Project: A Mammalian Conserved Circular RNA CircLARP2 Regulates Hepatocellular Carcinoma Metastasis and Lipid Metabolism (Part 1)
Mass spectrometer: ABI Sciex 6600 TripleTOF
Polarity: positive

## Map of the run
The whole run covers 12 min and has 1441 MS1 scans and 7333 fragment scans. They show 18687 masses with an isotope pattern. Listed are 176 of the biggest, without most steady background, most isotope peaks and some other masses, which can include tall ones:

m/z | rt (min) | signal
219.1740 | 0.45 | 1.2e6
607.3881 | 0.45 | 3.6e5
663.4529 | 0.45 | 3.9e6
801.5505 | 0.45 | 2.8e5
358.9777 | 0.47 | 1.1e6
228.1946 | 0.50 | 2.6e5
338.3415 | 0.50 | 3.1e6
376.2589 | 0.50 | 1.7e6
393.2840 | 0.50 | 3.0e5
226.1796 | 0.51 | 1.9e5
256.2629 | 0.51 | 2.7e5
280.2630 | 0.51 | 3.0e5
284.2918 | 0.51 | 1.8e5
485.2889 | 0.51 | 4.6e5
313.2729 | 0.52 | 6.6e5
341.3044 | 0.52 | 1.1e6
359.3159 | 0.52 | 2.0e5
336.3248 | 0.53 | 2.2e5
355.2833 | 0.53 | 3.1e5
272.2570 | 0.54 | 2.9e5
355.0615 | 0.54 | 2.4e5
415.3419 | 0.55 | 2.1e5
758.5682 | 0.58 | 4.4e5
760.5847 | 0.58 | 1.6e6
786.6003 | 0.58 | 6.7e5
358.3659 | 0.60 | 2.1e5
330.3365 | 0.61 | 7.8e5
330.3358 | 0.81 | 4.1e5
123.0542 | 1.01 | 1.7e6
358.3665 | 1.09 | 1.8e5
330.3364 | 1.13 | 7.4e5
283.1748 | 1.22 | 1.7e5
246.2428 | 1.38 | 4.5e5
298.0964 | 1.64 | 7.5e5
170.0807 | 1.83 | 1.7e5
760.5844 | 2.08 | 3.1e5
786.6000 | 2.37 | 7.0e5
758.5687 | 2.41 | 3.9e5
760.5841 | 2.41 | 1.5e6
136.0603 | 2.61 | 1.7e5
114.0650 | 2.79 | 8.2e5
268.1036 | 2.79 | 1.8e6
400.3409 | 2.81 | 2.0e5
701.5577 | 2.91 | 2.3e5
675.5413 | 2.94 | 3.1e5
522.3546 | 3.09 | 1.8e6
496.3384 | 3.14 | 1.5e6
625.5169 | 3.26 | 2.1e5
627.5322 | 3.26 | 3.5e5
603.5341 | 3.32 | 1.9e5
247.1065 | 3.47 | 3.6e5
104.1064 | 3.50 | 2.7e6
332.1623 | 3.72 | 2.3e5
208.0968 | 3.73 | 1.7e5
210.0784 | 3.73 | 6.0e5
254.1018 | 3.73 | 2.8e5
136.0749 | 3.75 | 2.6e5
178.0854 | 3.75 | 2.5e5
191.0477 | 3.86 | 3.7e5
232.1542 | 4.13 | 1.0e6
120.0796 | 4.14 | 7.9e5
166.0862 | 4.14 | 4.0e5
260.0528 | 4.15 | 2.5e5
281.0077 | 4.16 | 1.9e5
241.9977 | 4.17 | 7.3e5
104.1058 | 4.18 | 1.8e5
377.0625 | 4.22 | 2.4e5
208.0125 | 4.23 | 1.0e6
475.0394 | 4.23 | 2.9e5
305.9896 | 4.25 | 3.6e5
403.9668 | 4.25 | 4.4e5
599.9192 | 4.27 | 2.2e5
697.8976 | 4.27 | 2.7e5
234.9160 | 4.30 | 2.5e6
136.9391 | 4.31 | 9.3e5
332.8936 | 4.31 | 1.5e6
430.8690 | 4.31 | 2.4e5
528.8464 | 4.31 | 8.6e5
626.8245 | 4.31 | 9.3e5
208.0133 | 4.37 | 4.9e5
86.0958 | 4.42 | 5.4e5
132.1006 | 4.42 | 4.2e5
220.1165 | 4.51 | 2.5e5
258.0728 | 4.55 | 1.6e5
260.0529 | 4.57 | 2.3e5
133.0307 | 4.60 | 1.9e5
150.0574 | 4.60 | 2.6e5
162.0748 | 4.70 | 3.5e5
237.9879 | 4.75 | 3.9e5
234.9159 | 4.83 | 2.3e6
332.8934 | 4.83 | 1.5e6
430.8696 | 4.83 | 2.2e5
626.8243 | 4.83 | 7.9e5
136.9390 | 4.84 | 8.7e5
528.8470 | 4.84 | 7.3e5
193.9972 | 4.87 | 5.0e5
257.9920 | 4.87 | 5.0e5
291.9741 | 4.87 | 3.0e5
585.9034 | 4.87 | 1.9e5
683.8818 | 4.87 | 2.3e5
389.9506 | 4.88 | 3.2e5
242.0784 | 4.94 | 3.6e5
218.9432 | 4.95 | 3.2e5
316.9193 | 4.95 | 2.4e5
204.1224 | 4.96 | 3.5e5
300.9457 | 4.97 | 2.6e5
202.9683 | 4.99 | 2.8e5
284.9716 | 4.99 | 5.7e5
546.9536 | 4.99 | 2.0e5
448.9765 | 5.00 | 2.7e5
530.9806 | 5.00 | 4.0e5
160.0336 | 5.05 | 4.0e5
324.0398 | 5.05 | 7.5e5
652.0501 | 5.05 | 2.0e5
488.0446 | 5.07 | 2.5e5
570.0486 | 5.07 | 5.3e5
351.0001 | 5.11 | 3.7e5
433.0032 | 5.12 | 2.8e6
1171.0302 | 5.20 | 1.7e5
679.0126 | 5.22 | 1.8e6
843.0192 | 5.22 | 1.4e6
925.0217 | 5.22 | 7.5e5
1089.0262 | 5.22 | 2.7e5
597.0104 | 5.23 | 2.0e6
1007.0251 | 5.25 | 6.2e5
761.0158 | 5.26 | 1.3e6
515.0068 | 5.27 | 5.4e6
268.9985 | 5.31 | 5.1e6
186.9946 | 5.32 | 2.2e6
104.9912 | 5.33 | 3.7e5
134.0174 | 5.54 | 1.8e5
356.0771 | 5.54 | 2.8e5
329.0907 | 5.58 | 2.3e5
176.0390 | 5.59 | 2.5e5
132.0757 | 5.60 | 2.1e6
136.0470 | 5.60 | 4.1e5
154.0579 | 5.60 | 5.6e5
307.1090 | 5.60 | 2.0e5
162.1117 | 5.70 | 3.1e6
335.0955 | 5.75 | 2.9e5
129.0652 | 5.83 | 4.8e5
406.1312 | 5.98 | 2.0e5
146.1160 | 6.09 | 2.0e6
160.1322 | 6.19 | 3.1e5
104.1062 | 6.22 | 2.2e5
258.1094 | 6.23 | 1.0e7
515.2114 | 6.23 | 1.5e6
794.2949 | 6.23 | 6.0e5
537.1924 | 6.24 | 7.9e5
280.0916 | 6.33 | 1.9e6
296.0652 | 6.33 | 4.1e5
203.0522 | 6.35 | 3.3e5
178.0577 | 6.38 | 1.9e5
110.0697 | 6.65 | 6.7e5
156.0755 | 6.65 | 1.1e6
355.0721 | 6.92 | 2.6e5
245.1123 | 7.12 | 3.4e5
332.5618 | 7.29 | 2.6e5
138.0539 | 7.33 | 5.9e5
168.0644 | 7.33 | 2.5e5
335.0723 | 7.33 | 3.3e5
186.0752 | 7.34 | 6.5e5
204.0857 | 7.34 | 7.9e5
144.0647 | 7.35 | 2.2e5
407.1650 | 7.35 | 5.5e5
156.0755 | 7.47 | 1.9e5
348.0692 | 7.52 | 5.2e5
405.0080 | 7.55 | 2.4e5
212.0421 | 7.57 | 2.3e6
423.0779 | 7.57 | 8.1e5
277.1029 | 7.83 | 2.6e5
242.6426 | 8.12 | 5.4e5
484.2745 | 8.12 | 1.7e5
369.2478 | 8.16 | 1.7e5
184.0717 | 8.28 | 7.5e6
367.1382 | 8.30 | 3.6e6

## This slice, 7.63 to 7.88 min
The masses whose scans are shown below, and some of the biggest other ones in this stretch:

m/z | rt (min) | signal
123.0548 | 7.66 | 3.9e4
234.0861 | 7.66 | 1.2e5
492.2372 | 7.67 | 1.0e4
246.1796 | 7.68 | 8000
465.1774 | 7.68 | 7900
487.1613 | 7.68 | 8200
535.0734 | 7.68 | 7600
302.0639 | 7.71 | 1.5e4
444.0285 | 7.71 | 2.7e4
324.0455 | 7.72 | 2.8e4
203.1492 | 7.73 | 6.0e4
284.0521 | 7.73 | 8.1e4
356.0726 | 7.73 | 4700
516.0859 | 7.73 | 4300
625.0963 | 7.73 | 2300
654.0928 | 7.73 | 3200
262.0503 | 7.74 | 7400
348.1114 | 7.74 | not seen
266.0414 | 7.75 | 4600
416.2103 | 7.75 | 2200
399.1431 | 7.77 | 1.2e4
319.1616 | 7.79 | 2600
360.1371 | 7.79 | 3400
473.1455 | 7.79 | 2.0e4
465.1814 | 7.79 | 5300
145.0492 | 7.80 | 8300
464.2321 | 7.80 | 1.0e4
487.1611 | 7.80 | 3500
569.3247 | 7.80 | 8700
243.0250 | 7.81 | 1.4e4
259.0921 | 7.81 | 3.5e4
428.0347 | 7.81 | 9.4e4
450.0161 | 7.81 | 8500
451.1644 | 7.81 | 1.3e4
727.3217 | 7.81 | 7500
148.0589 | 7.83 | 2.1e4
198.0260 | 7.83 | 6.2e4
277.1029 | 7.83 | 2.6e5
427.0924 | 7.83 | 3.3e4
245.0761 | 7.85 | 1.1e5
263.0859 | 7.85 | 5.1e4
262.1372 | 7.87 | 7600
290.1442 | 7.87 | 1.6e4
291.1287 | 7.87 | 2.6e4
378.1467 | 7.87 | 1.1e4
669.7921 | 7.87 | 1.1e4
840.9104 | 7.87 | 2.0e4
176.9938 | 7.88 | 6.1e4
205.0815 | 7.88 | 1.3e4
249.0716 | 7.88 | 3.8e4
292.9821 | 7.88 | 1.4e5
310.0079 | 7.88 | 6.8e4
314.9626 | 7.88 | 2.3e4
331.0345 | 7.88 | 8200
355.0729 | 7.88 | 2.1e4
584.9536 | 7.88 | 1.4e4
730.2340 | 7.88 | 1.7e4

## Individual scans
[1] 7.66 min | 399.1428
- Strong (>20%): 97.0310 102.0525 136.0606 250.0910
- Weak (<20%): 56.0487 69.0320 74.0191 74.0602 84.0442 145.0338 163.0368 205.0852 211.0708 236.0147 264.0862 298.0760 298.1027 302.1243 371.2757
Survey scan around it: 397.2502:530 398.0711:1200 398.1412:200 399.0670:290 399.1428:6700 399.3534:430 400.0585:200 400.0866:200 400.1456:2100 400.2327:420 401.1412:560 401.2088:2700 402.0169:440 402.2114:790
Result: [M+H]+ of S-adenosyl-L-methionine (C15H22N6O5S); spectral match. C[S+](CCC(N)C(=O)[O-])CC1OC(n2cnc3c(N)ncnc32)C(O)C1O. Class: 5-deoxyribonucleosides.
Assigned peaks: 84.0442 C4H6NO+; 74.0602 C3H8NO+; 56.0487 C3H6N+

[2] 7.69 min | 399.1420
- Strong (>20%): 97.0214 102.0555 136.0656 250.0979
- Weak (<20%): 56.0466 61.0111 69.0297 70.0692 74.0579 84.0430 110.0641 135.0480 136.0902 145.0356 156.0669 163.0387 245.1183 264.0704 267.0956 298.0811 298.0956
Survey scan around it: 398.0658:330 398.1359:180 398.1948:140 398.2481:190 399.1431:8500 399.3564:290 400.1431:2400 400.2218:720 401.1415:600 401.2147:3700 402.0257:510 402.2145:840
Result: Ion formula C15H23N6O5S+; adduct and structure open. Confidence 1.00. Likely class: 5'-deoxyribonucleosides.
Assigned peaks: 102.0555 C4H8NO2+; 61.0111 C2H5S+

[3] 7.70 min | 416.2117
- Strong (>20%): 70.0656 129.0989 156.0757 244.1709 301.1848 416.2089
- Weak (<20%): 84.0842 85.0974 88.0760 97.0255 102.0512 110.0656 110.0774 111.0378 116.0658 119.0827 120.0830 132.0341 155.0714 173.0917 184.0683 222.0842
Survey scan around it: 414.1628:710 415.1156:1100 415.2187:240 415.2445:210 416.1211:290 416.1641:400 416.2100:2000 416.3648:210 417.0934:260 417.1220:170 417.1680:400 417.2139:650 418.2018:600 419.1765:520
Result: Low-mass fragments fit 88.0760 C4H10NO+, 70.0656 C4H8N+.

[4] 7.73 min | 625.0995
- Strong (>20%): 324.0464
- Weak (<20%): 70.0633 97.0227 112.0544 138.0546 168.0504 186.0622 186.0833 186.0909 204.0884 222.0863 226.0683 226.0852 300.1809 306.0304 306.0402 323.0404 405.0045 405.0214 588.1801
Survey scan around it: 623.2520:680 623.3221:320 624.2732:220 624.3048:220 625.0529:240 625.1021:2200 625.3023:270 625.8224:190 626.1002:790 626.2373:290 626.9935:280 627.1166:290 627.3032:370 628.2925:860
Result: [2M+Na]+ of C8H16NO9P; best candidate, uncertain: N-Acetyl-D-Glucosamine 6-Phosphate, CC(=O)NC1C(O)OC(COP(=O)(O)O)C(O)C1O. Confidence 0.67. Likely class: Organooxygen compounds. This ion alone may not settle the call.
Assigned peaks: 226.0683 C8H13NNaO5+

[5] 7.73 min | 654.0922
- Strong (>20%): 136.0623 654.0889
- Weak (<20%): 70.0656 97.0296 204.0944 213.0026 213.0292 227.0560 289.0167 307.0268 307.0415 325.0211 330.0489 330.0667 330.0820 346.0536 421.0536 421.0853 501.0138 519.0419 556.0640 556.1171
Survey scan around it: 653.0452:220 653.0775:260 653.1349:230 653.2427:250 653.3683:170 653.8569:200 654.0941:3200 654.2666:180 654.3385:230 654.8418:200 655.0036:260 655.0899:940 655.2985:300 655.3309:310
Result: Best ion formula, uncertain: C19H26N7O15P2+. Confidence 0.50.
Structure candidates for C19H25N7O15P2 [M+H]+, most likely first: Nc1ncnc2c1ncn2C1OC(CO)C(OP(=O)(O)OCC2OC(n3ccc(=O)[nH]c3=O)C(O)C2OP(=O)(O)O)C1O 0.29; other 0.71
Assigned peaks: 654.0889 precursor; 556.1171 C19H23N7O11P+ (loss of H3PO4); 70.0656 C4H8N+

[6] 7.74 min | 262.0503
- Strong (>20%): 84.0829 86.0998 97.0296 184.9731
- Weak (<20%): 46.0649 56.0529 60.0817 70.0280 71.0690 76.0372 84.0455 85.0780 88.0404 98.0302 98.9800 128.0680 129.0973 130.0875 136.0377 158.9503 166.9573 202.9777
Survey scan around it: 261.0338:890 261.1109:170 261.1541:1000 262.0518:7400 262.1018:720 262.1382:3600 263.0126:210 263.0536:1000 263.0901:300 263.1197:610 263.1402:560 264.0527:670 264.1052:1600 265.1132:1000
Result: Losses from the precursor: C3H9N to 202.9777. Low-mass fragments fit 130.0875 C6H12NO2+, 97.0296 C5H5O2+, 88.0404 C3H6NO2+, 70.0280 C3H4NO+, 60.0817 C3H10N+.

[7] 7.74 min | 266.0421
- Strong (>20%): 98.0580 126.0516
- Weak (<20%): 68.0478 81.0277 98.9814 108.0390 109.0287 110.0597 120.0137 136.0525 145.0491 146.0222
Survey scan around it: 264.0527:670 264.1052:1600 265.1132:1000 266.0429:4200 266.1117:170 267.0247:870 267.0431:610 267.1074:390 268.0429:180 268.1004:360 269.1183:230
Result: Comes out with scan 4, and together they fit one molecule, C8H16NO9P, as [2M+Na]+ there and [M+H-2H2O]+ here. So this ion is probably C8H13NO7P+.

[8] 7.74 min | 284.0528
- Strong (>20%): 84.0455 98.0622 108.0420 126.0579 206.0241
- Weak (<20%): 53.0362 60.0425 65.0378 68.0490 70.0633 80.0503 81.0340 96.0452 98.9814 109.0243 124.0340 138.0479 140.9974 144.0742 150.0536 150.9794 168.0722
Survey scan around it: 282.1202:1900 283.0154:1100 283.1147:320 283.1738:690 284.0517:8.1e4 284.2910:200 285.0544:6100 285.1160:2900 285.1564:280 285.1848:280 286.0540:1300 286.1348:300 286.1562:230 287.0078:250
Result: Appears at about the same time as scan 4, and the two masses fit one molecule, C8H16NO9P, as [2M+Na]+ there and [M+H-H2O]+ here. The ion is then C8H15NO8P+.
Assigned peaks: 150.9794 C3H4O5P+; 150.0536 C8H8NO2+; 96.0452 C5H6NO+; 84.0455 C4H6NO+; 81.0340 C5H5O+; 80.0503 C5H6N+

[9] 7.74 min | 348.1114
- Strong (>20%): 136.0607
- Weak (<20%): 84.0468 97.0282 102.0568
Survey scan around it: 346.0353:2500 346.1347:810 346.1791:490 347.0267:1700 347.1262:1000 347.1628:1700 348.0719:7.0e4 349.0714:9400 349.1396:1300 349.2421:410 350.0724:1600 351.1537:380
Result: Formula candidates: C14H22NO7S+ 0.13.

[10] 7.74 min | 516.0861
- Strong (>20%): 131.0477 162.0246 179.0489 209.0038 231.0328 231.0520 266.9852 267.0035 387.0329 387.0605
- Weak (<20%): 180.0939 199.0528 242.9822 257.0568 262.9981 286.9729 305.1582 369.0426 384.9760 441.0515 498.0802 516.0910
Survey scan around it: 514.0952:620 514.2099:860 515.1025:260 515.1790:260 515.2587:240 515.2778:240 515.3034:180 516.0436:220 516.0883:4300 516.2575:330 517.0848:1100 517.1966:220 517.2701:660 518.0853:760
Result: Losses from the precursor: C2H5NO2 to 441.0515.

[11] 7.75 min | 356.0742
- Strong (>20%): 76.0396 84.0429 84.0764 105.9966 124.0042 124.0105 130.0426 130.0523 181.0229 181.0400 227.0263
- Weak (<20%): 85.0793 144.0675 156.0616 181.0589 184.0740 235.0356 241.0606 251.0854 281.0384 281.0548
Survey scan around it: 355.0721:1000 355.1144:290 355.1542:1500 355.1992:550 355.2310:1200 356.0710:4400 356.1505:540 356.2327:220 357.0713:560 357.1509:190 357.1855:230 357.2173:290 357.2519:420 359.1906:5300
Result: Low-mass fragments fit 76.0396 C2H6NO2+. Formula candidates: C10H18N3O9S+ 0.10.

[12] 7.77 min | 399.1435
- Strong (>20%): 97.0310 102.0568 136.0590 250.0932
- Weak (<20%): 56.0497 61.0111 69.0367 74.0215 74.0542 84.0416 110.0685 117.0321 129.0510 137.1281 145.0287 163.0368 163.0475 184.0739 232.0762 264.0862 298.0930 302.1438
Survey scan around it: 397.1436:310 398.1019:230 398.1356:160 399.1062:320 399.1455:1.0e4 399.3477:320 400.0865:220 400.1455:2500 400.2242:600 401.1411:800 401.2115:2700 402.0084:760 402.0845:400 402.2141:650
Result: S-adenosyl-L-methionine, C15H22N6O5S, [M+H]+, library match (level 2). SMILES C[S+](CCC(N)C(=O)[O-])CC1OC(n2cnc3c(N)ncnc32)C(O)C1O.
Assigned peaks: 298.0930 C14H12N5O3+; 250.0932 C10H12N5O3+ (*CC1OC(n2cnc3c(N)ncnc32)C(O)C1O); 61.0111 C2H5S+; 56.0497 C3H6N+

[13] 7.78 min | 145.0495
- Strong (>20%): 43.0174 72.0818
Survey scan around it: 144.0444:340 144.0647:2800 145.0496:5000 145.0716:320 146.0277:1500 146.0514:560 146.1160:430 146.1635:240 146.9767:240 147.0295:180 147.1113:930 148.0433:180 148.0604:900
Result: Best ion formula, uncertain: C6H9O4+. A better scan would help confirm this. Much of the strong signal is not assigned to this ion.

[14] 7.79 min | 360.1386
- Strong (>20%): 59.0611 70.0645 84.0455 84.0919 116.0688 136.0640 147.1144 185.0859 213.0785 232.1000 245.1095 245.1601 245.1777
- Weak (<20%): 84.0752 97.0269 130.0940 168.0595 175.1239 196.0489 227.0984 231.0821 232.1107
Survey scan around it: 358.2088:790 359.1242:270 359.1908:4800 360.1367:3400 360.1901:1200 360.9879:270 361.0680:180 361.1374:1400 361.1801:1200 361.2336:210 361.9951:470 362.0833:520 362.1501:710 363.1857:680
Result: Best ion formula, uncertain: C14H22N3O8+. This ion alone may not settle the call. Confidence 0.78.
Assigned peaks: 231.0821 C5H15N2O8+; 196.0489 C11H6N3O+; 175.1239 C11H15N2+; 84.0455 C4H6NO+; 70.0645 C4H8N+; 59.0611 C2H7N2+

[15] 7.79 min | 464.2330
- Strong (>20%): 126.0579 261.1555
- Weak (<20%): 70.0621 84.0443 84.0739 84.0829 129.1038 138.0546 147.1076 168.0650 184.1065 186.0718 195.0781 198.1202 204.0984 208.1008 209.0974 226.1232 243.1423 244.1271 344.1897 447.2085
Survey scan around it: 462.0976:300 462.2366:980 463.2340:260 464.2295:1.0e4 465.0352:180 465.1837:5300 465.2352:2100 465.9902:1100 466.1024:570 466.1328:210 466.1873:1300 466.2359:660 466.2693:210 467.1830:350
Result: Losses from the precursor: C8H13NO5 to 261.1555. Low-mass fragments fit 84.0443 C4H6NO+.

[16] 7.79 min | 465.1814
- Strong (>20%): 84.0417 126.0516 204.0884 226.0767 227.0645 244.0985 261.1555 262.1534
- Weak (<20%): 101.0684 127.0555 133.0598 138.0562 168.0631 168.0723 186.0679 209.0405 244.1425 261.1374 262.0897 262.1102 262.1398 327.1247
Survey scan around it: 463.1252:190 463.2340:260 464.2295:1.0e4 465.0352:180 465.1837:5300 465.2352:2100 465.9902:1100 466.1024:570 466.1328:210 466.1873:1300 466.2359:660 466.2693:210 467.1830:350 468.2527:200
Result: Best ion formula, uncertain: C17H29N4O11+. Confidence 0.76.
Assigned peaks: 262.1534 C14H20N3O2+; 262.1398 C10H20N3O5+; 261.1555 C10H21N4O4+; 244.1425 C14H18N3O+; 227.0645 C9H11N2O5+; 209.0405 C5H9N2O7+; 138.0562 C7H8NO2+; 133.0598 C4H9N2O3+

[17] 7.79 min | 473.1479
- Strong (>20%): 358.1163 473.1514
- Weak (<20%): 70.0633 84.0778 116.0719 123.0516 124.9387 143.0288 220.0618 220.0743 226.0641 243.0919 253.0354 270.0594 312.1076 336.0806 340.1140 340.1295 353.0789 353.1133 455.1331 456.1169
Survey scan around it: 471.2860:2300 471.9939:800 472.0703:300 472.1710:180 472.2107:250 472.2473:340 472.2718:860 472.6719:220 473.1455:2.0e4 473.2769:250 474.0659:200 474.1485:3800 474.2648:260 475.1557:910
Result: Low-mass fragments fit 116.0719 C5H10NO2+. Formula candidates: C28H22N2NaO4+ 0.25.

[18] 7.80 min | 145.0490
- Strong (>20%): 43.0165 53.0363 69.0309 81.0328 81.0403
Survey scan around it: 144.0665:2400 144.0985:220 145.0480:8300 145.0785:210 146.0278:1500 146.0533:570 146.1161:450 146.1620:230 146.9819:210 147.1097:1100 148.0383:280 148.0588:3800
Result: Best ion formula, uncertain: C6H9O4+. Much of the strong signal is not assigned to this ion.

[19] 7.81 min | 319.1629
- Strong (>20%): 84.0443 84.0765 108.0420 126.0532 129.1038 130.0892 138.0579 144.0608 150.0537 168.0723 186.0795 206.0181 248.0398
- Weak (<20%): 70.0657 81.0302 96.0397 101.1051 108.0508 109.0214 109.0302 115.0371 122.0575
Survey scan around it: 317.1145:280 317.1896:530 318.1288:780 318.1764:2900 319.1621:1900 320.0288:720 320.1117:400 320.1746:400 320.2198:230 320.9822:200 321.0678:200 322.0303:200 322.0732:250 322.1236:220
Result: Low-mass fragments fit 84.0443 C4H6NO+, 70.0657 C4H8N+.

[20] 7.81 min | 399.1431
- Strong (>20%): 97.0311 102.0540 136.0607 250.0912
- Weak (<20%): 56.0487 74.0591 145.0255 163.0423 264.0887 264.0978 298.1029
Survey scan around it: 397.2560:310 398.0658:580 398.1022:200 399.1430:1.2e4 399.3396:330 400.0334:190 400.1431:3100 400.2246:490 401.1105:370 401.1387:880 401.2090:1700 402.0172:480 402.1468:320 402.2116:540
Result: S-adenosyl-L-methionine, C15H22N6O5S, [M+H]+, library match (level 2). SMILES C[S+](CCC(N)C(=O)[O-])CC1OC(n2cnc3c(N)ncnc32)C(O)C1O. Compound class: 5-deoxyribonucleosides.
Assigned peaks: 163.0423 C6H11O3S+; 102.0540 C4H8NO2+; 74.0591 C3H8NO+; 56.0487 C3H6N+

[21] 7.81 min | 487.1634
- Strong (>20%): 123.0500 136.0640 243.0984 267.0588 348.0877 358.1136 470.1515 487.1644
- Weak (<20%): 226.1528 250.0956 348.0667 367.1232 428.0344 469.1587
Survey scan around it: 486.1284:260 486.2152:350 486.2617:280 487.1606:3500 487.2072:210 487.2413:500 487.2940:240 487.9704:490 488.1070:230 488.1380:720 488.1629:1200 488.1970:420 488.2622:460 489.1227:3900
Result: Best ion formula, uncertain: C17H28N4NaO11+. This ion alone may not settle the call. Confidence 0.74.
Assigned peaks: 487.1644 precursor; 348.0877 C11H19NNaO10+

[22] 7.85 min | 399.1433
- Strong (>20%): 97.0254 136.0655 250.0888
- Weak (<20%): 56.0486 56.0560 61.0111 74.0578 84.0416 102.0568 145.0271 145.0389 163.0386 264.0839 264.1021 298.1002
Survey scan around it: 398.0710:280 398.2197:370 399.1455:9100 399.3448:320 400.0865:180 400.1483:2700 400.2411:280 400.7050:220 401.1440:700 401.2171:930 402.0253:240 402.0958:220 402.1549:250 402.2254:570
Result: Putatively S-adenosyl-L-methionine (C15H23N6O5S, [M]+): C[S+](CCC(N)C(=O)O)CC1OC(n2cnc3c(N)ncnc32)C(O)C1O Stereochemistry is not determined.
Assigned peaks: 61.0111 C2H5S+; 56.0486 C3H6N+

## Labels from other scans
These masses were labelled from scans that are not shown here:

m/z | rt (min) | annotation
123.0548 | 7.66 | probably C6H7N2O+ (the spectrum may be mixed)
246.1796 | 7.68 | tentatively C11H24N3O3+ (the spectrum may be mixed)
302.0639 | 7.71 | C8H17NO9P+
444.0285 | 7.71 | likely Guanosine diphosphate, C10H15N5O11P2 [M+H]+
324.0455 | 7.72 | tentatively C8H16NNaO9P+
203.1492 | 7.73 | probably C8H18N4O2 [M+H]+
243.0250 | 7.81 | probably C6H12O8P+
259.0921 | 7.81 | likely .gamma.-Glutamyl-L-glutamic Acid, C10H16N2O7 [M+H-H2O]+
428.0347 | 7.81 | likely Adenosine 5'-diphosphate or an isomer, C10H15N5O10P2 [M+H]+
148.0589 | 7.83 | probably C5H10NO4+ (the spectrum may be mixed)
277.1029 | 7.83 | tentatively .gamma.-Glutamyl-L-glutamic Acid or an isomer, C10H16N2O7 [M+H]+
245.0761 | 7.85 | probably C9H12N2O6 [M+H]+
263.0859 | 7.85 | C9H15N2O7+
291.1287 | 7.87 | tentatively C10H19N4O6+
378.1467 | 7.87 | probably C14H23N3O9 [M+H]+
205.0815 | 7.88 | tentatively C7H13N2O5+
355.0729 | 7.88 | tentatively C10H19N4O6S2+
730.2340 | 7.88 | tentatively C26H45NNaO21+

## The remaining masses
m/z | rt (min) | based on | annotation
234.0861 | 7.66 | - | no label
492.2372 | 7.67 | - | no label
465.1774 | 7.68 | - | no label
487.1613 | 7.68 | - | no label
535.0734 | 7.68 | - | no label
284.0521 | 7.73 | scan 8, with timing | probably [M+H-H2O]+ of the molecule that gives 625.0963 (tentatively N-Acetyl-D-Glucosamine 6-Phosphate)
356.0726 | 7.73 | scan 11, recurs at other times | no label (perhaps background, or a peak's tail)
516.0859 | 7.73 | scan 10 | no label
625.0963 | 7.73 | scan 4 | tentatively N-Acetyl-D-Glucosamine 6-Phosphate, C8H16NO9P [2M+Na]+
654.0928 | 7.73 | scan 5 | tentatively C19H26N7O15P2+
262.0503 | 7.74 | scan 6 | no label
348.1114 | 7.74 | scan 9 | no label
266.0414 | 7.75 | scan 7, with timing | probably [M+H-2H2O]+ of the molecule that gives 625.0963 (tentatively N-Acetyl-D-Glucosamine 6-Phosphate)
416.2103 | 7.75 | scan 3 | no label
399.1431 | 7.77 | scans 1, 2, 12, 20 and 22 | putatively S-adenosyl-L-methionine, C15H22N6O5S [M+H]+
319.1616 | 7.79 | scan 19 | no label
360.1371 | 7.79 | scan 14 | tentatively C14H22N3O8+
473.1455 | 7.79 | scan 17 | no label
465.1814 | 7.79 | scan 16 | tentatively C17H29N4O11+
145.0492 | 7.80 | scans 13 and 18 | tentatively C6H9O4+ (the spectrum may be mixed)
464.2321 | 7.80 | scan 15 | no label
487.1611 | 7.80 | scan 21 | tentatively C17H28N4NaO11+
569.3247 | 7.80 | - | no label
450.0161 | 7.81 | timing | probably [M+Na]+ of the molecule that gives 428.0347 (likely Adenosine 5'-diphosphate or an isomer)
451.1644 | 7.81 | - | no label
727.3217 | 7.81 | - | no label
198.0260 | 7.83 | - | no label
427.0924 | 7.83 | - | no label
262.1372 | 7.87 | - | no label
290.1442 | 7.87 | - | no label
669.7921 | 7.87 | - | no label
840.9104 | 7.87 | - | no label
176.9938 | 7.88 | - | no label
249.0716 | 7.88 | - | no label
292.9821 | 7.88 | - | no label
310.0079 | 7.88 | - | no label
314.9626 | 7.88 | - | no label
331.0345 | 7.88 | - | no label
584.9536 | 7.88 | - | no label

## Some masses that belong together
- At 7.73 min, 3 masses probably come from one molecule, tentatively N-Acetyl-D-Glucosamine 6-Phosphate (C8H16NO9P): 625.0963 [2M+Na]+, 284.0521 [M+H-H2O]+ and 266.0414 [M+H-2H2O]+.
- At 7.81 min, 2 masses probably come from one molecule, likely Adenosine 5'-diphosphate or an isomer (C10H15N5O10P2): 428.0347 [M+H]+ and 450.0161 [M+Na]+.